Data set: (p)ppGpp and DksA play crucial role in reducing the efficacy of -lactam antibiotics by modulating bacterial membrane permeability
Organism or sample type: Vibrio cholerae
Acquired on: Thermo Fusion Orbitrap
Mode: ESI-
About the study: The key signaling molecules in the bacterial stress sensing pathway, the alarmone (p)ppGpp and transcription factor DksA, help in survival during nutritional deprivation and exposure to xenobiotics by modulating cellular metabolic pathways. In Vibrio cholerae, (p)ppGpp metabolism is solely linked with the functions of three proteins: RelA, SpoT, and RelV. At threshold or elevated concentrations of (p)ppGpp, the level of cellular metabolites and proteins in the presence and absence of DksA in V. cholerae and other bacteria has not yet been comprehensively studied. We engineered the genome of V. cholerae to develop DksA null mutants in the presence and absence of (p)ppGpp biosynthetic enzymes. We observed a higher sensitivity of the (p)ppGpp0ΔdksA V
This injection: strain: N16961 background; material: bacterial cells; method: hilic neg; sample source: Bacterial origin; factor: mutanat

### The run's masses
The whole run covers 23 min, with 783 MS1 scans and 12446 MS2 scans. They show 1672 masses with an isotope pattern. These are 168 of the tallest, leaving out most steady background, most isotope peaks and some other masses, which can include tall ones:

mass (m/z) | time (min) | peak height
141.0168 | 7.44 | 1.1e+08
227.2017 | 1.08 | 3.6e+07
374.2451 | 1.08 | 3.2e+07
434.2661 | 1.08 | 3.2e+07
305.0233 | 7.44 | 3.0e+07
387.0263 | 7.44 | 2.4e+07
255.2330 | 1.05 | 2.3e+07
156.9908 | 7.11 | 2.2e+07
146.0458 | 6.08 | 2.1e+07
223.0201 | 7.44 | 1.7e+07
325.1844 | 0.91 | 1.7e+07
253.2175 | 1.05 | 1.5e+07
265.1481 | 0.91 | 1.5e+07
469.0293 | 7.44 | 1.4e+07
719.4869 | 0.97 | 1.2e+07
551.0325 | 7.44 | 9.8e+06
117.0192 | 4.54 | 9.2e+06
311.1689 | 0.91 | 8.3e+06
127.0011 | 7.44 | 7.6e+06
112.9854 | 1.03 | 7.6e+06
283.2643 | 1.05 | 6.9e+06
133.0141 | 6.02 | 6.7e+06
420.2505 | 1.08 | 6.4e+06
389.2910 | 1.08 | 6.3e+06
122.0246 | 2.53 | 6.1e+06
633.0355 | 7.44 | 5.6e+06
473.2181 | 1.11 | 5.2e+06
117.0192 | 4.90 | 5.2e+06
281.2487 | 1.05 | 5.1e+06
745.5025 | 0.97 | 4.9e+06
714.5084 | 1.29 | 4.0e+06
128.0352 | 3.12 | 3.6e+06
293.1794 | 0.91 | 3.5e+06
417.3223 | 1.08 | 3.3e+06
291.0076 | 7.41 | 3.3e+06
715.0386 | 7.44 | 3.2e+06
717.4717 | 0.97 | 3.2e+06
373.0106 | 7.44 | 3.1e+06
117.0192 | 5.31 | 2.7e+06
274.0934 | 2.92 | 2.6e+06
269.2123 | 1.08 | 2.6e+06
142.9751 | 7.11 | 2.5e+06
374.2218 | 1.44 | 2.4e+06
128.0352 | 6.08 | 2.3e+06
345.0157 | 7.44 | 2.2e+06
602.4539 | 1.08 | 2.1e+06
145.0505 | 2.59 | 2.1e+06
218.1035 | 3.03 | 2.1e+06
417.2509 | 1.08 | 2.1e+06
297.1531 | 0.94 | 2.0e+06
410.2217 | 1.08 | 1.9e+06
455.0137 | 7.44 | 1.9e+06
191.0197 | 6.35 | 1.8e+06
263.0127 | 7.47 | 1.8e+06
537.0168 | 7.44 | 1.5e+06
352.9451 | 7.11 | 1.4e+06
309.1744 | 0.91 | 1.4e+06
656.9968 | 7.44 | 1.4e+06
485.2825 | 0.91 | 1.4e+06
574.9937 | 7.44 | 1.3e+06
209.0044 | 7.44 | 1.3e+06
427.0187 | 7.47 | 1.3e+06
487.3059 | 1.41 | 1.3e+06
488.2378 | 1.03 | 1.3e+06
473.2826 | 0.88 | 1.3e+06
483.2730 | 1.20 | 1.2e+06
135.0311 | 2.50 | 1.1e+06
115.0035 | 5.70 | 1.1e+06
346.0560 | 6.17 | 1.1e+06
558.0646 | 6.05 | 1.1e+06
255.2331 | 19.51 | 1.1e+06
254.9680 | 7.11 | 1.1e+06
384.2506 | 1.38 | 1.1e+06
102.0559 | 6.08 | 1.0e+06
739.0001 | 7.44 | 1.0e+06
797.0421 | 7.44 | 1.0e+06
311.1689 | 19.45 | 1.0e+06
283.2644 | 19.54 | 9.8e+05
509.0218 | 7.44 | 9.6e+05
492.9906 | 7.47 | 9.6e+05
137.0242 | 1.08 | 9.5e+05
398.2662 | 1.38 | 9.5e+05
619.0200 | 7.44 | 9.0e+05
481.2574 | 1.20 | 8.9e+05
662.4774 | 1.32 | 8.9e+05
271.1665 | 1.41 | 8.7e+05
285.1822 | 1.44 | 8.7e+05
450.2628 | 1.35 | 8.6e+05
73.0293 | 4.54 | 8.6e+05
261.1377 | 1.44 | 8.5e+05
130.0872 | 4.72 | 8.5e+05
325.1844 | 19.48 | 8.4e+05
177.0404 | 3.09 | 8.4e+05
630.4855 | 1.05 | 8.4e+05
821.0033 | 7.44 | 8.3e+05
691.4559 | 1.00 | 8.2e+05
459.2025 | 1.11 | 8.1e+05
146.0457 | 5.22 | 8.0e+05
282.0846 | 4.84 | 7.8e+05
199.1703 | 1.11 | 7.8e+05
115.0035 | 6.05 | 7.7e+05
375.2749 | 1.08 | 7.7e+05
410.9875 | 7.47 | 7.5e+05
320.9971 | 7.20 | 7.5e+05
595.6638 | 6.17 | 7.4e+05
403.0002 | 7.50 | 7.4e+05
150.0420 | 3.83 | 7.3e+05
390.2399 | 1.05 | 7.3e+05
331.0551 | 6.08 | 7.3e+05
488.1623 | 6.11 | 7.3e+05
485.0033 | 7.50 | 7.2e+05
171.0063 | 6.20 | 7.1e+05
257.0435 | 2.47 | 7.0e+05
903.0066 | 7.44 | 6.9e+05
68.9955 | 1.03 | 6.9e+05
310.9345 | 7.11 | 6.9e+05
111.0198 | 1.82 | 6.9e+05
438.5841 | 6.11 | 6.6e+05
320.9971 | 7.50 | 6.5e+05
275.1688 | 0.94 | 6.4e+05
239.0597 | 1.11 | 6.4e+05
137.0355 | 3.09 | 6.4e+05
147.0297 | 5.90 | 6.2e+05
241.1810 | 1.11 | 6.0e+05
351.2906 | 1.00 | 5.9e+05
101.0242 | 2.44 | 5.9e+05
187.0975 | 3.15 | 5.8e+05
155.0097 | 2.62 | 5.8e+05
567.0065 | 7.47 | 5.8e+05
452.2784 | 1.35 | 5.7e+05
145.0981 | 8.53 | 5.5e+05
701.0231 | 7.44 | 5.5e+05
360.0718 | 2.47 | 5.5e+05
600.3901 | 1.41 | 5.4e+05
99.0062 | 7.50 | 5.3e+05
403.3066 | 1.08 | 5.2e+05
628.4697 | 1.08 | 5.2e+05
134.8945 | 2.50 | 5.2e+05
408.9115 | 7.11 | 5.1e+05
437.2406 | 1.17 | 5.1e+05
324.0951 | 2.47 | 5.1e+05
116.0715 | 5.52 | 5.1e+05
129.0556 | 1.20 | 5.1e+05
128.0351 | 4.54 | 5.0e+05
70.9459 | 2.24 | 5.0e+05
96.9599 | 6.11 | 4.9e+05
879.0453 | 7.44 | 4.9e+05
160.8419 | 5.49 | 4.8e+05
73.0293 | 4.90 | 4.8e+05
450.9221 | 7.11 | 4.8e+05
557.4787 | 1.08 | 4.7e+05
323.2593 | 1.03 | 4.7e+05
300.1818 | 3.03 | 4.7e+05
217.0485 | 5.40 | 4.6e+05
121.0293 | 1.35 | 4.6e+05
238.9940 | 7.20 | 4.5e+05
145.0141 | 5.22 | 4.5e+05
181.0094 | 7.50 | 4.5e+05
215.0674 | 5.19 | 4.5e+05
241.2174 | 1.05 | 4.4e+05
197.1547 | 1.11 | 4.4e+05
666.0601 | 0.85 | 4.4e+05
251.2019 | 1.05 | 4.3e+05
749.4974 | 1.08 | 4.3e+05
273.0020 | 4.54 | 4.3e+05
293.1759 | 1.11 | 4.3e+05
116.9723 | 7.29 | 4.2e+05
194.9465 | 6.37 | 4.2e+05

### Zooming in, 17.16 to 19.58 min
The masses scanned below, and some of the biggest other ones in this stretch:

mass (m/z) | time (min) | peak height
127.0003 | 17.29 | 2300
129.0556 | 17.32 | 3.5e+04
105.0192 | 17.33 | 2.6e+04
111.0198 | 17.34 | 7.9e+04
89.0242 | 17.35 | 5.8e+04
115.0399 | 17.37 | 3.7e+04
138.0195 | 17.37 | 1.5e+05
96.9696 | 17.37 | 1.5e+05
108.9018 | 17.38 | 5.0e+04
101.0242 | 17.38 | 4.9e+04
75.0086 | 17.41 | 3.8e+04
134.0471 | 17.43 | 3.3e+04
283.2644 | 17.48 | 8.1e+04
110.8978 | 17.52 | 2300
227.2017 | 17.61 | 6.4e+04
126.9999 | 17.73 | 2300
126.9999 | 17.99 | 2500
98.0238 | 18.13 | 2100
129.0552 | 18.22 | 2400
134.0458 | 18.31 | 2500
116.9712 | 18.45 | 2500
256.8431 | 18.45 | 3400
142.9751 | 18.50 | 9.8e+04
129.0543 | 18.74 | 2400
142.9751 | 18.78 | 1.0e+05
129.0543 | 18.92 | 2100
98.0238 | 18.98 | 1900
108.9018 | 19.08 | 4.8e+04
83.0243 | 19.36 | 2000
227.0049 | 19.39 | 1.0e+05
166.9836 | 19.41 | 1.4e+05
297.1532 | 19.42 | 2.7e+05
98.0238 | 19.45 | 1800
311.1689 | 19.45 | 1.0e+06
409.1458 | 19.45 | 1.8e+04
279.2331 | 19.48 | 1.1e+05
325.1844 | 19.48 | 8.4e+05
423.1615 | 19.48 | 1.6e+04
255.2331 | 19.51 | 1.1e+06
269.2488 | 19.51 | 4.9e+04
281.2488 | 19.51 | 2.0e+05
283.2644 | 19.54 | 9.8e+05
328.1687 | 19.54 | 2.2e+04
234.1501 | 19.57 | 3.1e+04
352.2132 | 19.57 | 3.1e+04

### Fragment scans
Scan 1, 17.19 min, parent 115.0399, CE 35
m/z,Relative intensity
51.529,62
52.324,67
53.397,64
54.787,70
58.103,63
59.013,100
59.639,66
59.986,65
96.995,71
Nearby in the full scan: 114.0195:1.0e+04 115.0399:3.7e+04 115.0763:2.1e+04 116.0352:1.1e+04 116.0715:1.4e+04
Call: Composition C5H7O3-; not identified further. This scan alone may not settle the call. Much of the strong signal is not assigned to this ion.

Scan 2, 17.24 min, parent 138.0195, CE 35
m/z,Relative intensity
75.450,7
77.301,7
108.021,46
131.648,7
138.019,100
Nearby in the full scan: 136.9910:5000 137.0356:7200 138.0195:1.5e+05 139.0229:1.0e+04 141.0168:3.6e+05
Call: Composition C6H4NO3-; not identified further. This scan alone may not settle the call.

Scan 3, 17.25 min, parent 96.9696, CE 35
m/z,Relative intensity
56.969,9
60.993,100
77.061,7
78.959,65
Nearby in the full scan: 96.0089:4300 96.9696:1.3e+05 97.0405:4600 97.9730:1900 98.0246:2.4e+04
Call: Composition CH2ClO3-; not identified further. This scan alone may not settle the call.
Peaks: 60.993 CHO3- (HCl lost) | 78.959 CClO2- (H2O lost)

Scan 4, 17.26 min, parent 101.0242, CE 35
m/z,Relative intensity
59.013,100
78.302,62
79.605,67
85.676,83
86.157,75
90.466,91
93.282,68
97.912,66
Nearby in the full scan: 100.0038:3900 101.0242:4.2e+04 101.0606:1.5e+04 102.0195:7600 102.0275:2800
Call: Composition C4H5O3-; not identified further. This scan alone may not settle the call. Much of the strong signal is not assigned to this ion.

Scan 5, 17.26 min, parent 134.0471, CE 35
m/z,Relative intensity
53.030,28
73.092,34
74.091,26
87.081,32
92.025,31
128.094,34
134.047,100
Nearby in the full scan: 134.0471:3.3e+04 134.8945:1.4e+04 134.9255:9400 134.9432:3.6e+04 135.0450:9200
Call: Ion formula probably C5H4N5-. This scan alone may not settle the call. Much of the strong signal is not assigned to this ion.

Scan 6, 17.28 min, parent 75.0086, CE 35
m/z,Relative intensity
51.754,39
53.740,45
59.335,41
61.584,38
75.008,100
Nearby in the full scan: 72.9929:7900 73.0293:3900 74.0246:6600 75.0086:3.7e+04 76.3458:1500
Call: Ion formula probably C2H3O3-. Possibly formed in the source. Much of the strong signal is not assigned to this ion.

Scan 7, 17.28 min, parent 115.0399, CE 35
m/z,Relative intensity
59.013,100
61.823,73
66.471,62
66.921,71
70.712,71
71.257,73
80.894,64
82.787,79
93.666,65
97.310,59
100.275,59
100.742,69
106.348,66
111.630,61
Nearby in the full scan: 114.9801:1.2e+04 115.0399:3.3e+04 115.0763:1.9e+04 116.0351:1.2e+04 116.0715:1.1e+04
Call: Composition C5H7O3-; not identified further. This scan alone may not settle the call. Much of the strong signal is not assigned to this ion. The spectrum may be mixed.

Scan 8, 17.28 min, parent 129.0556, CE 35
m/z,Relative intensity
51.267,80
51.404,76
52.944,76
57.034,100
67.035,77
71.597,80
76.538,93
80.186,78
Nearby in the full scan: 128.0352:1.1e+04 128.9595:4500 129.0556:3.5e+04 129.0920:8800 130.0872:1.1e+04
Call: Composition C6H9O3-; not identified further. This scan alone may not settle the call. Much of the strong signal is not assigned to this ion.

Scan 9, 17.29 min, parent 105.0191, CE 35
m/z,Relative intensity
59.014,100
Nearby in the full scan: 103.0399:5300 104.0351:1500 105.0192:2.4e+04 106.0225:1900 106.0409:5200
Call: Composition C3H5O4-; not identified further. This scan alone may not settle the call.
Peaks: 59.014 C2H3O2- (CH2O2 lost)

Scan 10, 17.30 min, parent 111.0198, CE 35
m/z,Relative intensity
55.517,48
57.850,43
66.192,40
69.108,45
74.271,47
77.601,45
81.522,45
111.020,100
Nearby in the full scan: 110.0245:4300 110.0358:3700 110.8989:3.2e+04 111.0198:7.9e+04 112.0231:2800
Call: Ion formula probably C4H3N2O2-. This scan alone may not settle the call. Much of the strong signal is not assigned to this ion.

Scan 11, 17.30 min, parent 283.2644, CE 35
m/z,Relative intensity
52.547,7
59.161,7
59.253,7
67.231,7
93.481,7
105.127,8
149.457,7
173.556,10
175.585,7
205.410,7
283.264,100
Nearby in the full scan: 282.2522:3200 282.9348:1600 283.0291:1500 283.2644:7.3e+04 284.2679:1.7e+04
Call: Ion formula probably C18H35O2-. This scan alone may not settle the call.

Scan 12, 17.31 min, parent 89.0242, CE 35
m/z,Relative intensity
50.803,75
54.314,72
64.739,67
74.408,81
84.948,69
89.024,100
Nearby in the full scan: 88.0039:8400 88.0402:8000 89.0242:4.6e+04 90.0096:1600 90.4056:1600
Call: Ion formula probably C3H5O3-. Possibly formed in the source. Much of the strong signal is not assigned to this ion.

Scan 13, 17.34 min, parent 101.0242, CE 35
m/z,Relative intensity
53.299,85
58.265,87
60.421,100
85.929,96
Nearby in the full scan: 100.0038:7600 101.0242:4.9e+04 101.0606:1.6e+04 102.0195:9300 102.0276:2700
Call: Ion formula probably C4H5O3-. This scan alone may not settle the call. Much of the strong signal is not assigned to this ion.

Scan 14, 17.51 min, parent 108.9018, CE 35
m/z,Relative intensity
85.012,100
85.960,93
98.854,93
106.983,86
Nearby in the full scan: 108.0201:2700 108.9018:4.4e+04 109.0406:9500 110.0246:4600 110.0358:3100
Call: Likely inorganic or metal-containing ion.

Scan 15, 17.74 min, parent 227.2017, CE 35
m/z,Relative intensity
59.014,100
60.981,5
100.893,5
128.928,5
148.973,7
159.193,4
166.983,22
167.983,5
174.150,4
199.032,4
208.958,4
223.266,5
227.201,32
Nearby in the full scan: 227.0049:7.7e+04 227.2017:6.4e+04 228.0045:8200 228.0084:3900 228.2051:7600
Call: C14H27O2-; most likely C14H28O2 as [M-H]-. No structure assigned. This scan alone may not settle the call. The spectrum may be mixed.
Structure candidates for C14H28O2 [M-H]-, most likely first: 0.22 Dodecyl acetate, CCCCCCCCCCCCOC(C)=O | 0.78 something else
Peaks: 59.014 C2H3O2- (C12H24 lost) | 227.201 C14H27O2- (precursor)

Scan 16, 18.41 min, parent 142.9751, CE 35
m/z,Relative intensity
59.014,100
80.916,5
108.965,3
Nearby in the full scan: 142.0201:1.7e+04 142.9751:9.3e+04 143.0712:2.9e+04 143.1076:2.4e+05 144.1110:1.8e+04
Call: Ion formula probably C2H4ClO5-. This ion alone may not settle the call. The spectrum may be mixed.

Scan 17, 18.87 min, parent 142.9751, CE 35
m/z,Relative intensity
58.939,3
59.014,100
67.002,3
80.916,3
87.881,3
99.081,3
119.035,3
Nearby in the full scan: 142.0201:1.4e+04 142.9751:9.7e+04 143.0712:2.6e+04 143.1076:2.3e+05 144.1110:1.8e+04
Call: Ion formula probably C2H4ClO5-. This ion alone may not settle the call. The spectrum may be mixed.

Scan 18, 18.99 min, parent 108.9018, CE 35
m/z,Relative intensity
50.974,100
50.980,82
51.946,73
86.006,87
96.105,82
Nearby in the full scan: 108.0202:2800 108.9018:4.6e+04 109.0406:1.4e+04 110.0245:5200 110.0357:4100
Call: Likely inorganic or metal-containing ion.

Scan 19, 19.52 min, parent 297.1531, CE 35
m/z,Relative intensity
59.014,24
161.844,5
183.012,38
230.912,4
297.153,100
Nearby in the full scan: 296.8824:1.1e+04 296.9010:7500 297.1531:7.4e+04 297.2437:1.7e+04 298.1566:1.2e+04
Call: Ion formula probably C16H25O3S-.
Peaks: 59.014 C2H3O2- | 183.012 C8H7O3S- (C8H18 lost) | 297.153 C16H25O3S- (precursor)

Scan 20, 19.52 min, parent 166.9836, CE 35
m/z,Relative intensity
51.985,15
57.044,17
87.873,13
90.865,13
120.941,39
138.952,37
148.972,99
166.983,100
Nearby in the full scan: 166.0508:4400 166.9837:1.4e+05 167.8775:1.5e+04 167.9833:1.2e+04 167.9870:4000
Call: Likely inorganic or metal-containing ion. This scan alone may not settle the call.

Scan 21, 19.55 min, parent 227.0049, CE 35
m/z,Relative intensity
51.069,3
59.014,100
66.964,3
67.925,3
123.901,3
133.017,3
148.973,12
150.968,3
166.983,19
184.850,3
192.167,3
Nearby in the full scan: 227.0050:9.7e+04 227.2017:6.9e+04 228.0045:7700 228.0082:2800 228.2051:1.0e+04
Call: Losses from the precursor: C2H4O2 to 166.983. Ranked ion formulas (unconfirmed): C6H11O5S2- 0.14.

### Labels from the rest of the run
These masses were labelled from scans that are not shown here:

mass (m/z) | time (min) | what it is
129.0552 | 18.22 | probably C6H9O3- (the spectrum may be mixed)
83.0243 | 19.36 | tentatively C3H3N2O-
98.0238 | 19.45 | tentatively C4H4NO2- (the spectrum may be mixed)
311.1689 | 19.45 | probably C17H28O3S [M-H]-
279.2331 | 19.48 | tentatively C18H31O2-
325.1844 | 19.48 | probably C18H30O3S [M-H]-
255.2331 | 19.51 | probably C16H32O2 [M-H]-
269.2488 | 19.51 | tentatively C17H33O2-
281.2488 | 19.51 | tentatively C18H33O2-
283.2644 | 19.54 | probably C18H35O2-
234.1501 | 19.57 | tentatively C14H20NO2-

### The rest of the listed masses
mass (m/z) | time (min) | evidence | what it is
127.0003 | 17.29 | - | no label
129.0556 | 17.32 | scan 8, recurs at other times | probably C6H9O3- (the spectrum may be mixed) (perhaps background, or a peak's tail)
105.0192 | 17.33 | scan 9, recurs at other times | probably C3H5O4- (perhaps background, or a peak's tail)
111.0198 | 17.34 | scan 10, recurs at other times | tentatively C4H3N2O2- (the spectrum may be mixed) (perhaps background, or a peak's tail)
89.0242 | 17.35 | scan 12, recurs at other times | tentatively C3H5O3- (the spectrum may be mixed) (perhaps background, or a peak's tail)
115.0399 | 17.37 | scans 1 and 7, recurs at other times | probably C5H7O3- (the spectrum may be mixed) (perhaps background, or a peak's tail)
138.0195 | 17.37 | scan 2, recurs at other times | probably C6H4NO3- (perhaps background, or a peak's tail)
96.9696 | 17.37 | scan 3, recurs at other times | probably CH2ClO3- (perhaps background, or a peak's tail)
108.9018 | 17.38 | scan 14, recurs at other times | probably an inorganic or metal-containing ion (perhaps background, or a peak's tail)
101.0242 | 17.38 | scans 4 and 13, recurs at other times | probably C4H5O3- (the spectrum may be mixed) (perhaps background, or a peak's tail)
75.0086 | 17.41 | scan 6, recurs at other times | tentatively C2H3O3- (the spectrum may be mixed) (perhaps background, or a peak's tail)
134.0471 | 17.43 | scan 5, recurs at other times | tentatively C5H4N5- (the spectrum may be mixed) (perhaps background, or a peak's tail)
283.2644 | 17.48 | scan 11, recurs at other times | tentatively C18H35O2- (perhaps background, or a peak's tail)
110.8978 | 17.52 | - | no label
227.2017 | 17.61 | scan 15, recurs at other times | probably C14H28O2 [M-H]- (the spectrum may be mixed) (perhaps background, or a peak's tail)
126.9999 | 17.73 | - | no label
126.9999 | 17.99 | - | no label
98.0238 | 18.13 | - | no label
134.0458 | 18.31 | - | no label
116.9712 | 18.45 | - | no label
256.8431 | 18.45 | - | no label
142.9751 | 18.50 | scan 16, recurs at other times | tentatively C2H4ClO5- (the spectrum may be mixed) (perhaps background, or a peak's tail)
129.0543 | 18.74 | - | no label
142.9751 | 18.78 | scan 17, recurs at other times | tentatively C2H4ClO5- (the spectrum may be mixed) (perhaps background, or a peak's tail)
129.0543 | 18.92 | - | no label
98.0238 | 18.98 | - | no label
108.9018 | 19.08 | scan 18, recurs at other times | probably an inorganic or metal-containing ion (perhaps background, or a peak's tail)
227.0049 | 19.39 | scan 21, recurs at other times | no label (perhaps background, or a peak's tail)
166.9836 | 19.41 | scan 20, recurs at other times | probably an inorganic or metal-containing ion (perhaps background, or a peak's tail)
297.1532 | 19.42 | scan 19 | tentatively C16H25O3S-
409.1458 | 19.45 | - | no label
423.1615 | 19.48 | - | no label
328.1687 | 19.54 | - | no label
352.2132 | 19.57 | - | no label